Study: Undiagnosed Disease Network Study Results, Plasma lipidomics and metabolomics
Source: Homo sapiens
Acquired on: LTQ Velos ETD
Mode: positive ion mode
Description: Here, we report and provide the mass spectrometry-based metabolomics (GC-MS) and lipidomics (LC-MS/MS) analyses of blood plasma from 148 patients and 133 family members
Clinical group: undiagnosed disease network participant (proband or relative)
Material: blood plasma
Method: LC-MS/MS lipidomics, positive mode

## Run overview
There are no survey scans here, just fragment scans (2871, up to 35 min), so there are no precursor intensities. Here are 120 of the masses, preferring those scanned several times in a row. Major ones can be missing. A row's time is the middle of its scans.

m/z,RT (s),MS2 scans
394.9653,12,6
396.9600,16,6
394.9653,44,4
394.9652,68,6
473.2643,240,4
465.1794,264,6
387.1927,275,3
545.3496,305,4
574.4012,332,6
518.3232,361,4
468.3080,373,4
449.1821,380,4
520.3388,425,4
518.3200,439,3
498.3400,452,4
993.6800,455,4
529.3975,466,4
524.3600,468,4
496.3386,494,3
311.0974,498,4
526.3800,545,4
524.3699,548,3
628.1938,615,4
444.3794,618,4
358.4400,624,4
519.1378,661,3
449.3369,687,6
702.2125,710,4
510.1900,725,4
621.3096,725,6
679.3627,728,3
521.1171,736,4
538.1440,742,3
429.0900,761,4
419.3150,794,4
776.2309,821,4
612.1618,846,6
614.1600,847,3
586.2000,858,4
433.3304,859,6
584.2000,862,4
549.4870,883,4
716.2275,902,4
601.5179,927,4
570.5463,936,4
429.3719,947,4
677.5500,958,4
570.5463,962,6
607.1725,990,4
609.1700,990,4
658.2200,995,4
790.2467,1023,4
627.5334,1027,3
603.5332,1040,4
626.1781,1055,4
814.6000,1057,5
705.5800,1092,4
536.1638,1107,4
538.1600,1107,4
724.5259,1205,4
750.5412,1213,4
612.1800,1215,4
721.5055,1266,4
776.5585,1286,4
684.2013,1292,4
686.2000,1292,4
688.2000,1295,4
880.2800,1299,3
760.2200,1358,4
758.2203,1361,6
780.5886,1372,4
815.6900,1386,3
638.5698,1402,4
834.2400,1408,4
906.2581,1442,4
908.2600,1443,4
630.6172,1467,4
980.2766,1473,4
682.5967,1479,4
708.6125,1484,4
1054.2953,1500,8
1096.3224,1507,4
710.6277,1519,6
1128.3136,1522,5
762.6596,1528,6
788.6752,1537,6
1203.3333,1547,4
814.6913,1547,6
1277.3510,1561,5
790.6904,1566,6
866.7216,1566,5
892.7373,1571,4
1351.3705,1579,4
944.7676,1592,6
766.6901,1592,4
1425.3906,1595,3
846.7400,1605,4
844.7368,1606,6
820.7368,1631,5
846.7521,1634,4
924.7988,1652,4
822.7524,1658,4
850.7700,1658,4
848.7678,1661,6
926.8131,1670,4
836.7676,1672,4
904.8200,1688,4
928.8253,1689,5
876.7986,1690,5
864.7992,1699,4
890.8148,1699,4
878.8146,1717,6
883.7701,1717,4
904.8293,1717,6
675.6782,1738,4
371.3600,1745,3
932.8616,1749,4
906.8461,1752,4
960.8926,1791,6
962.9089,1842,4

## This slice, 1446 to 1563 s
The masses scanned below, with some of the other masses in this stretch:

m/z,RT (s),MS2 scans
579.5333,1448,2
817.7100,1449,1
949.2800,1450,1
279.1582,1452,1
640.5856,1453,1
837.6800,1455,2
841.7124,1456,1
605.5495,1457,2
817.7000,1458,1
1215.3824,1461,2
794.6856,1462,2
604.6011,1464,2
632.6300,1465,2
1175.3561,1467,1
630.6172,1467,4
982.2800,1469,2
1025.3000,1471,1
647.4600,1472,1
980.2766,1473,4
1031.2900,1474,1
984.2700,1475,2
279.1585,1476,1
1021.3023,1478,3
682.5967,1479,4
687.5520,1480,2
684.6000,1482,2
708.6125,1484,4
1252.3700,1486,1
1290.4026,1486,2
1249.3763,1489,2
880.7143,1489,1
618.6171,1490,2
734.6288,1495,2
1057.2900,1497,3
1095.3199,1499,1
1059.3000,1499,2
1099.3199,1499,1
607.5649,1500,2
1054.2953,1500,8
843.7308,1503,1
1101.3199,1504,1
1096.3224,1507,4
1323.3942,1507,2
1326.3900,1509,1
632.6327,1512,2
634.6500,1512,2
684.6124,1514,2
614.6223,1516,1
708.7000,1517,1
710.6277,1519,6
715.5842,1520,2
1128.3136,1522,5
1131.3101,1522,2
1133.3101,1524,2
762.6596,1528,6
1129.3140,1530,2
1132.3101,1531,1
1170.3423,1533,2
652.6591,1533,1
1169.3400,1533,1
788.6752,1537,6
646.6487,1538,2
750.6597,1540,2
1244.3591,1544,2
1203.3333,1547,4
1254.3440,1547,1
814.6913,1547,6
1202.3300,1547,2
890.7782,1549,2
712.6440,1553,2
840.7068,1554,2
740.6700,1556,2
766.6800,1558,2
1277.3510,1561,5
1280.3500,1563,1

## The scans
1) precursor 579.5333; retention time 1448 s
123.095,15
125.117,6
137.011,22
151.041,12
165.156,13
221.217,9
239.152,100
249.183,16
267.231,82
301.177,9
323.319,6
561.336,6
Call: The ion is C37H71O4+. A better scan would help confirm this. Much of the strong signal is not assigned to this ion.

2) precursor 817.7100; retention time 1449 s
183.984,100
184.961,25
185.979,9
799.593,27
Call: Ion formula probably C47H98N2O6P+. A better scan would help confirm this. Much of the strong signal is not assigned to this ion.

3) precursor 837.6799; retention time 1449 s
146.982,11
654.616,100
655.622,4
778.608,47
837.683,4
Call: Mass differences fit C3H9N to 778.608. Likely the lipid SM 42:1;O2 (C47H95N2O6P, [M+Na]+).

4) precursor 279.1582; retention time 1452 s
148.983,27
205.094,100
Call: The ion is C16H23O4+. A better scan would help confirm this. Much of the strong signal is not assigned to this ion.

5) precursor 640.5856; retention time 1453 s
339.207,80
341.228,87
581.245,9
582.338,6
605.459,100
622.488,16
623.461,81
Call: Ion formula probably C39H78NO5+. Much of the strong signal is not assigned to this ion.

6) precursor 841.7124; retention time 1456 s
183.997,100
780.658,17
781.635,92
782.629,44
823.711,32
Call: The ion is C49H98N2O6P+. A better scan would help confirm this.

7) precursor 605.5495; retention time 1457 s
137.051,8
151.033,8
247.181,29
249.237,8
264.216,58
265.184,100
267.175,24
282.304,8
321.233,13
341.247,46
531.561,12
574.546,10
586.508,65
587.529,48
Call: The ion is C39H73O4+. A better scan would help confirm this. Much of the strong signal is not assigned to this ion.

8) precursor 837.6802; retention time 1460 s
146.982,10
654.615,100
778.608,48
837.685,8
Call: Mass differences fit C3H9N to 778.608. Likely the lipid SM 42:1;O2 (C47H95N2O6P, [M+Na]+).

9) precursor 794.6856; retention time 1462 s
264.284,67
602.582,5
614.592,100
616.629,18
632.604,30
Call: The ion is C48H92NO7+. A better scan would help confirm this.

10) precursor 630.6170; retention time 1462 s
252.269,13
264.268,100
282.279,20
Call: A weak lead: Cer 42:2;O2, C42H81NO3, [M+H-H2O]+.

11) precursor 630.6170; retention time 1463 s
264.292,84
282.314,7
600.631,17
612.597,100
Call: Ion formula probably C42H80NO2+. A better scan would help confirm this. Much of the strong signal is not assigned to this ion.

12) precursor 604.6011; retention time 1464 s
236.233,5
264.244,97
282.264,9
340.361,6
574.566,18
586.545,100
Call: Ion formula probably C40H78NO2+.

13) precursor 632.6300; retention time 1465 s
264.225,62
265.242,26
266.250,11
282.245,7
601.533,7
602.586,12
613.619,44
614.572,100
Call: The ion is C42H82NO2+. A better scan would help confirm this. Much of the strong signal is not assigned to this ion.

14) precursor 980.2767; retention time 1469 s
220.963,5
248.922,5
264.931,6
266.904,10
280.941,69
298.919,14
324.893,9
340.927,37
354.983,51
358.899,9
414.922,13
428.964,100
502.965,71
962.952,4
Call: Reads as siloxane background ion. A better scan would help confirm this.

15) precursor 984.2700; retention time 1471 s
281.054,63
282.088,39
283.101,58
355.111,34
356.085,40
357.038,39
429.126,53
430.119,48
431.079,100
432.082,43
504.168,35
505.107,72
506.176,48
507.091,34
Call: Reads as siloxane background ion. A better scan would help confirm this.

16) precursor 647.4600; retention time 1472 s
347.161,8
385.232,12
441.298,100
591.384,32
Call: Ion formula probably C42H64O3P+. A better scan would help confirm this. Much of the strong signal is not assigned to this ion.

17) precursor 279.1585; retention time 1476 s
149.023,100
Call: Ion C16H23O4+, likely [M+H]+ of C16H22O4; structure open.
Chance of each structure for C16H22O4 [M+H]+: Dibutyl phthalate, CCCCOC(=O)c1ccccc1C(=O)OCCCC (0.27) | Diisobutyl phthalate, CC(C)COC(=O)c1ccccc1C(=O)OCC(C)C (0.07) | Octyl hydrogen phthalate, CCCCCCCCOC(=O)c1ccccc1C(=O)O (0.06) | MEHP, CCCCC(CC)COC(=O)c1ccccc1C(=O)O (0.05) | something else (0.55)

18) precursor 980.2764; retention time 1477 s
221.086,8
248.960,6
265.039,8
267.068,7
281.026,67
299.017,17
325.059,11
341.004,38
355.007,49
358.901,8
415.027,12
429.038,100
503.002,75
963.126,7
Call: Reads as siloxane background ion. A better scan would help confirm this.

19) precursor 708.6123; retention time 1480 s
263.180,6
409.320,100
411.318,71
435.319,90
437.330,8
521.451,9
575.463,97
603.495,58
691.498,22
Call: Ion formula probably C43H82NO6+. Much of the strong signal is not assigned to this ion.

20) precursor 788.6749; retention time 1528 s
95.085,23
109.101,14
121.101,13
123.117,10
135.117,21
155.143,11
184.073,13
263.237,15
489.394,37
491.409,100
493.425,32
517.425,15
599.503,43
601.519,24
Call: Assigned product ions: 601.519 C39H69O4+, 599.503 C39H67O4+, 493.425 C31H57O4+, 491.409 C31H55O4+, 489.394 C31H53O4+, 95.085 C7H11+. Level 3: TG 46:4 | C49H86O6 | [M+NH4]+.

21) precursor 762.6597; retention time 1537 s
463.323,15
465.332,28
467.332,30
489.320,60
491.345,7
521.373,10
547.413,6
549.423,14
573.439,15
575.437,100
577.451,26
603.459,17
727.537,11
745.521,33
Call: The ion is C47H88NO6+. A better scan would help confirm this. Much of the strong signal is not assigned to this ion.

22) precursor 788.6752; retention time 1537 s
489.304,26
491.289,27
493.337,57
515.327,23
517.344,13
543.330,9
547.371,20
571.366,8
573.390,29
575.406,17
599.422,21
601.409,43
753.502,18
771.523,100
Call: Ion formula probably C49H90NO6+. Much of the strong signal is not assigned to this ion.

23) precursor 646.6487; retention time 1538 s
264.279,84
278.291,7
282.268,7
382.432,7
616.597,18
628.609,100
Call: The ion is C43H84NO2+. A better scan would help confirm this.

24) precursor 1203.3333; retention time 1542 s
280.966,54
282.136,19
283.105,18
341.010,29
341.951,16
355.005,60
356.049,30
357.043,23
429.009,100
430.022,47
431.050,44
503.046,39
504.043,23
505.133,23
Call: Reads as siloxane background ion. A better scan would help confirm this.

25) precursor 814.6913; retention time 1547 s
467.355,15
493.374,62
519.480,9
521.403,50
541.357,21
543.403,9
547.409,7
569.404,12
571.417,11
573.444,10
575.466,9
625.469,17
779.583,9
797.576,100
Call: The ion is C51H92NO6+. A better scan would help confirm this. Much of the strong signal is not assigned to this ion.

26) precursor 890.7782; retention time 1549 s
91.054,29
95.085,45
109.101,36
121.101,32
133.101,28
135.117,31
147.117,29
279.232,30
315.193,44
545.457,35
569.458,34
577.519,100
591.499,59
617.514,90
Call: Ion formula probably C55H104NO7+.

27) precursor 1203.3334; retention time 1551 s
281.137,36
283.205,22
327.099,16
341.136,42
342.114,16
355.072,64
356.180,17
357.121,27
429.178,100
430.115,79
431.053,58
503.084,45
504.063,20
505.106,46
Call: Reads as siloxane background ion. A better scan would help confirm this.

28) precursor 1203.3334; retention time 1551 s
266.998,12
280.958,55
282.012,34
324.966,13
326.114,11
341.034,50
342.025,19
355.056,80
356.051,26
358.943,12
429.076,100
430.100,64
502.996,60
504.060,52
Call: Reads as siloxane background ion. A better scan would help confirm this.

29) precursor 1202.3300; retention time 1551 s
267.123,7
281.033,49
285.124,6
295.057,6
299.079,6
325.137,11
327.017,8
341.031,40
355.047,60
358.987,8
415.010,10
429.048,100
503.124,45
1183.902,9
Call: Reads as siloxane background ion. A better scan would help confirm this.

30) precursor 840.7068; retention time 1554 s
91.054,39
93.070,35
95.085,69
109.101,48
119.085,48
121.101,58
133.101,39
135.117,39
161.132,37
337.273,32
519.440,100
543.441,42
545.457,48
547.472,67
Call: Lipid: TG 50:6 (C53H90O6, [M+NH4]+). Only the total of carbons and double bonds is known.

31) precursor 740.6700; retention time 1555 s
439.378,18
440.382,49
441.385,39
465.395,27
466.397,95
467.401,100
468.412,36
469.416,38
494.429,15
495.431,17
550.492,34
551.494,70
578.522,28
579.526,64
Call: No confident formula. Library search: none.

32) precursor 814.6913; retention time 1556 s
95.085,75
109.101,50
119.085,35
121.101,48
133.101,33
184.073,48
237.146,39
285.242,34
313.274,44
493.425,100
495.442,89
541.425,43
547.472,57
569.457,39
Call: Lipid: TG 48:5 (C51H88O6, [M+NH4]+).

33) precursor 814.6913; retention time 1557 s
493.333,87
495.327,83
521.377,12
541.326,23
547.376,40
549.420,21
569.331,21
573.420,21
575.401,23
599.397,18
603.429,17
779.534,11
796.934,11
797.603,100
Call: Ion formula probably C51H92NO6+. A better scan would help confirm this. Much of the strong signal is not assigned to this ion.

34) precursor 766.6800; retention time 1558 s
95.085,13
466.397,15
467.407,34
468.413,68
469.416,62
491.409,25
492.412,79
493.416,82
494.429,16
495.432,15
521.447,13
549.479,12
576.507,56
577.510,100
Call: Ion formula probably C47H90NO6+. The selected precursor is its M+2 isotope peak.

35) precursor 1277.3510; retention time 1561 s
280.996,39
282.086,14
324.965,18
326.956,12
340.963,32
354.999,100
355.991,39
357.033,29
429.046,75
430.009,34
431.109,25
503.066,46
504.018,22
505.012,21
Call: Reads as siloxane background ion. A better scan would help confirm this.

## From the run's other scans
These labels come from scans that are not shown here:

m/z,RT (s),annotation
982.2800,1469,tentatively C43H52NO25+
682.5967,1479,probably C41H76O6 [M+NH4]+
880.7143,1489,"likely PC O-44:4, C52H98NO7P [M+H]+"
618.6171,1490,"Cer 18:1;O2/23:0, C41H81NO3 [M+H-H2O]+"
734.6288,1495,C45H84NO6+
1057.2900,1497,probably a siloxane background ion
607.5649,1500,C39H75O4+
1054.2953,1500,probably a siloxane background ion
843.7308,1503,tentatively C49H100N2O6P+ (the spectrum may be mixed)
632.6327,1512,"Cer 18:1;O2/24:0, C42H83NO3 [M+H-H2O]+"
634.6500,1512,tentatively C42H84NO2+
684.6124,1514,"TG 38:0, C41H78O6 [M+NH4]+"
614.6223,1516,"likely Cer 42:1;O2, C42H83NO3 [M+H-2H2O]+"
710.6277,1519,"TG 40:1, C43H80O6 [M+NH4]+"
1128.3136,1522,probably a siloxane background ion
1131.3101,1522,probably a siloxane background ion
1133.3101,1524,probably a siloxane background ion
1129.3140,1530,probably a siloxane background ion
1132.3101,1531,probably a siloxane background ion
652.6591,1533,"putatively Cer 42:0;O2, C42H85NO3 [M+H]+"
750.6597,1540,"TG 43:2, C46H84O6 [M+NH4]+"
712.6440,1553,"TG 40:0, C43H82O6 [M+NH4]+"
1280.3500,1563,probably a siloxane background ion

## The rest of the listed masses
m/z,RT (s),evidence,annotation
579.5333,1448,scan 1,probably C37H71O4+ (the spectrum may be mixed)
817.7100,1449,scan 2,tentatively C47H98N2O6P+ (the spectrum may be mixed)
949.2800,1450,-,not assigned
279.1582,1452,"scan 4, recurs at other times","probably C16H23O4+ (the spectrum may be mixed) (perhaps background, or a peak's tail)"
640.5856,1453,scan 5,tentatively C39H78NO5+ (the spectrum may be mixed)
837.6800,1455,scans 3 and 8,"likely SM 42:1;O2, C47H95N2O6P [M+Na]+"
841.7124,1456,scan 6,probably C49H98N2O6P+
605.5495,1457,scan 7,probably C39H73O4+ (the spectrum may be mixed)
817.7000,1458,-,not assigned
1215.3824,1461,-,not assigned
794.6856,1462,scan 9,probably C48H92NO7+
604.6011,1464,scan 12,tentatively C40H78NO2+
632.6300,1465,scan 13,probably C42H82NO2+ (the spectrum may be mixed)
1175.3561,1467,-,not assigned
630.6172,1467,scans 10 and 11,"tentatively Cer 42:2;O2, C42H81NO3 [M+H-H2O]+"
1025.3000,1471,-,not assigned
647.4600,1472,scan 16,tentatively C42H64O3P+ (the spectrum may be mixed)
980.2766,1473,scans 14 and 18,probably a siloxane background ion
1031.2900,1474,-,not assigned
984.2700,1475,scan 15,probably a siloxane background ion
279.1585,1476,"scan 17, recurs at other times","probably C16H22O4 [M+H]+ (perhaps background, or a peak's tail)"
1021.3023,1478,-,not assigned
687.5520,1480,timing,probably [M+Na]+ of the molecule that gives 682.5967 (C41H76O6)
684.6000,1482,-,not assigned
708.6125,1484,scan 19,tentatively C43H82NO6+ (the spectrum may be mixed)
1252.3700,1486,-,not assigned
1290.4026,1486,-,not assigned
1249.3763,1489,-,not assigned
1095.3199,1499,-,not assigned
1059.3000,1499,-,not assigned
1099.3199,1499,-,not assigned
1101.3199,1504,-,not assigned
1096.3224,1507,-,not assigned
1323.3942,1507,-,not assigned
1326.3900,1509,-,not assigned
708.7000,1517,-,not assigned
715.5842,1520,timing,probably [M+Na]+ of the molecule that gives 710.6277 (TG 40:1)
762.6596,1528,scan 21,probably C47H88NO6+ (the spectrum may be mixed)
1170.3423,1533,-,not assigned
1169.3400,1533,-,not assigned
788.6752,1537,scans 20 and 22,"TG 46:4, C49H86O6 [M+NH4]+"
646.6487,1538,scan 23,probably C43H84NO2+
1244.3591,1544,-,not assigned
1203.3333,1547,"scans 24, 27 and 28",probably a siloxane background ion
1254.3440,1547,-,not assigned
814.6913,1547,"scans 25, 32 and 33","TG 48:5, C51H88O6 [M+NH4]+"
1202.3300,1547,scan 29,probably a siloxane background ion
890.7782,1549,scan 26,tentatively C55H104NO7+
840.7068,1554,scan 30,"TG 50:6, C53H90O6 [M+NH4]+"
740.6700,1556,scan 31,not assigned
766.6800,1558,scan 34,perhaps an isotope peak of C47H90NO6+
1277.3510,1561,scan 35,probably a siloxane background ion

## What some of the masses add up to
- At 1479 s, 2 masses probably come from one molecule, C41H76O6: 682.5967 [M+NH4]+ and 687.5520 [M+Na]+.
- At 1519 s, 2 masses probably come from one molecule, TG 40:1 (C43H80O6): 710.6277 [M+NH4]+ and 715.5842 [M+Na]+.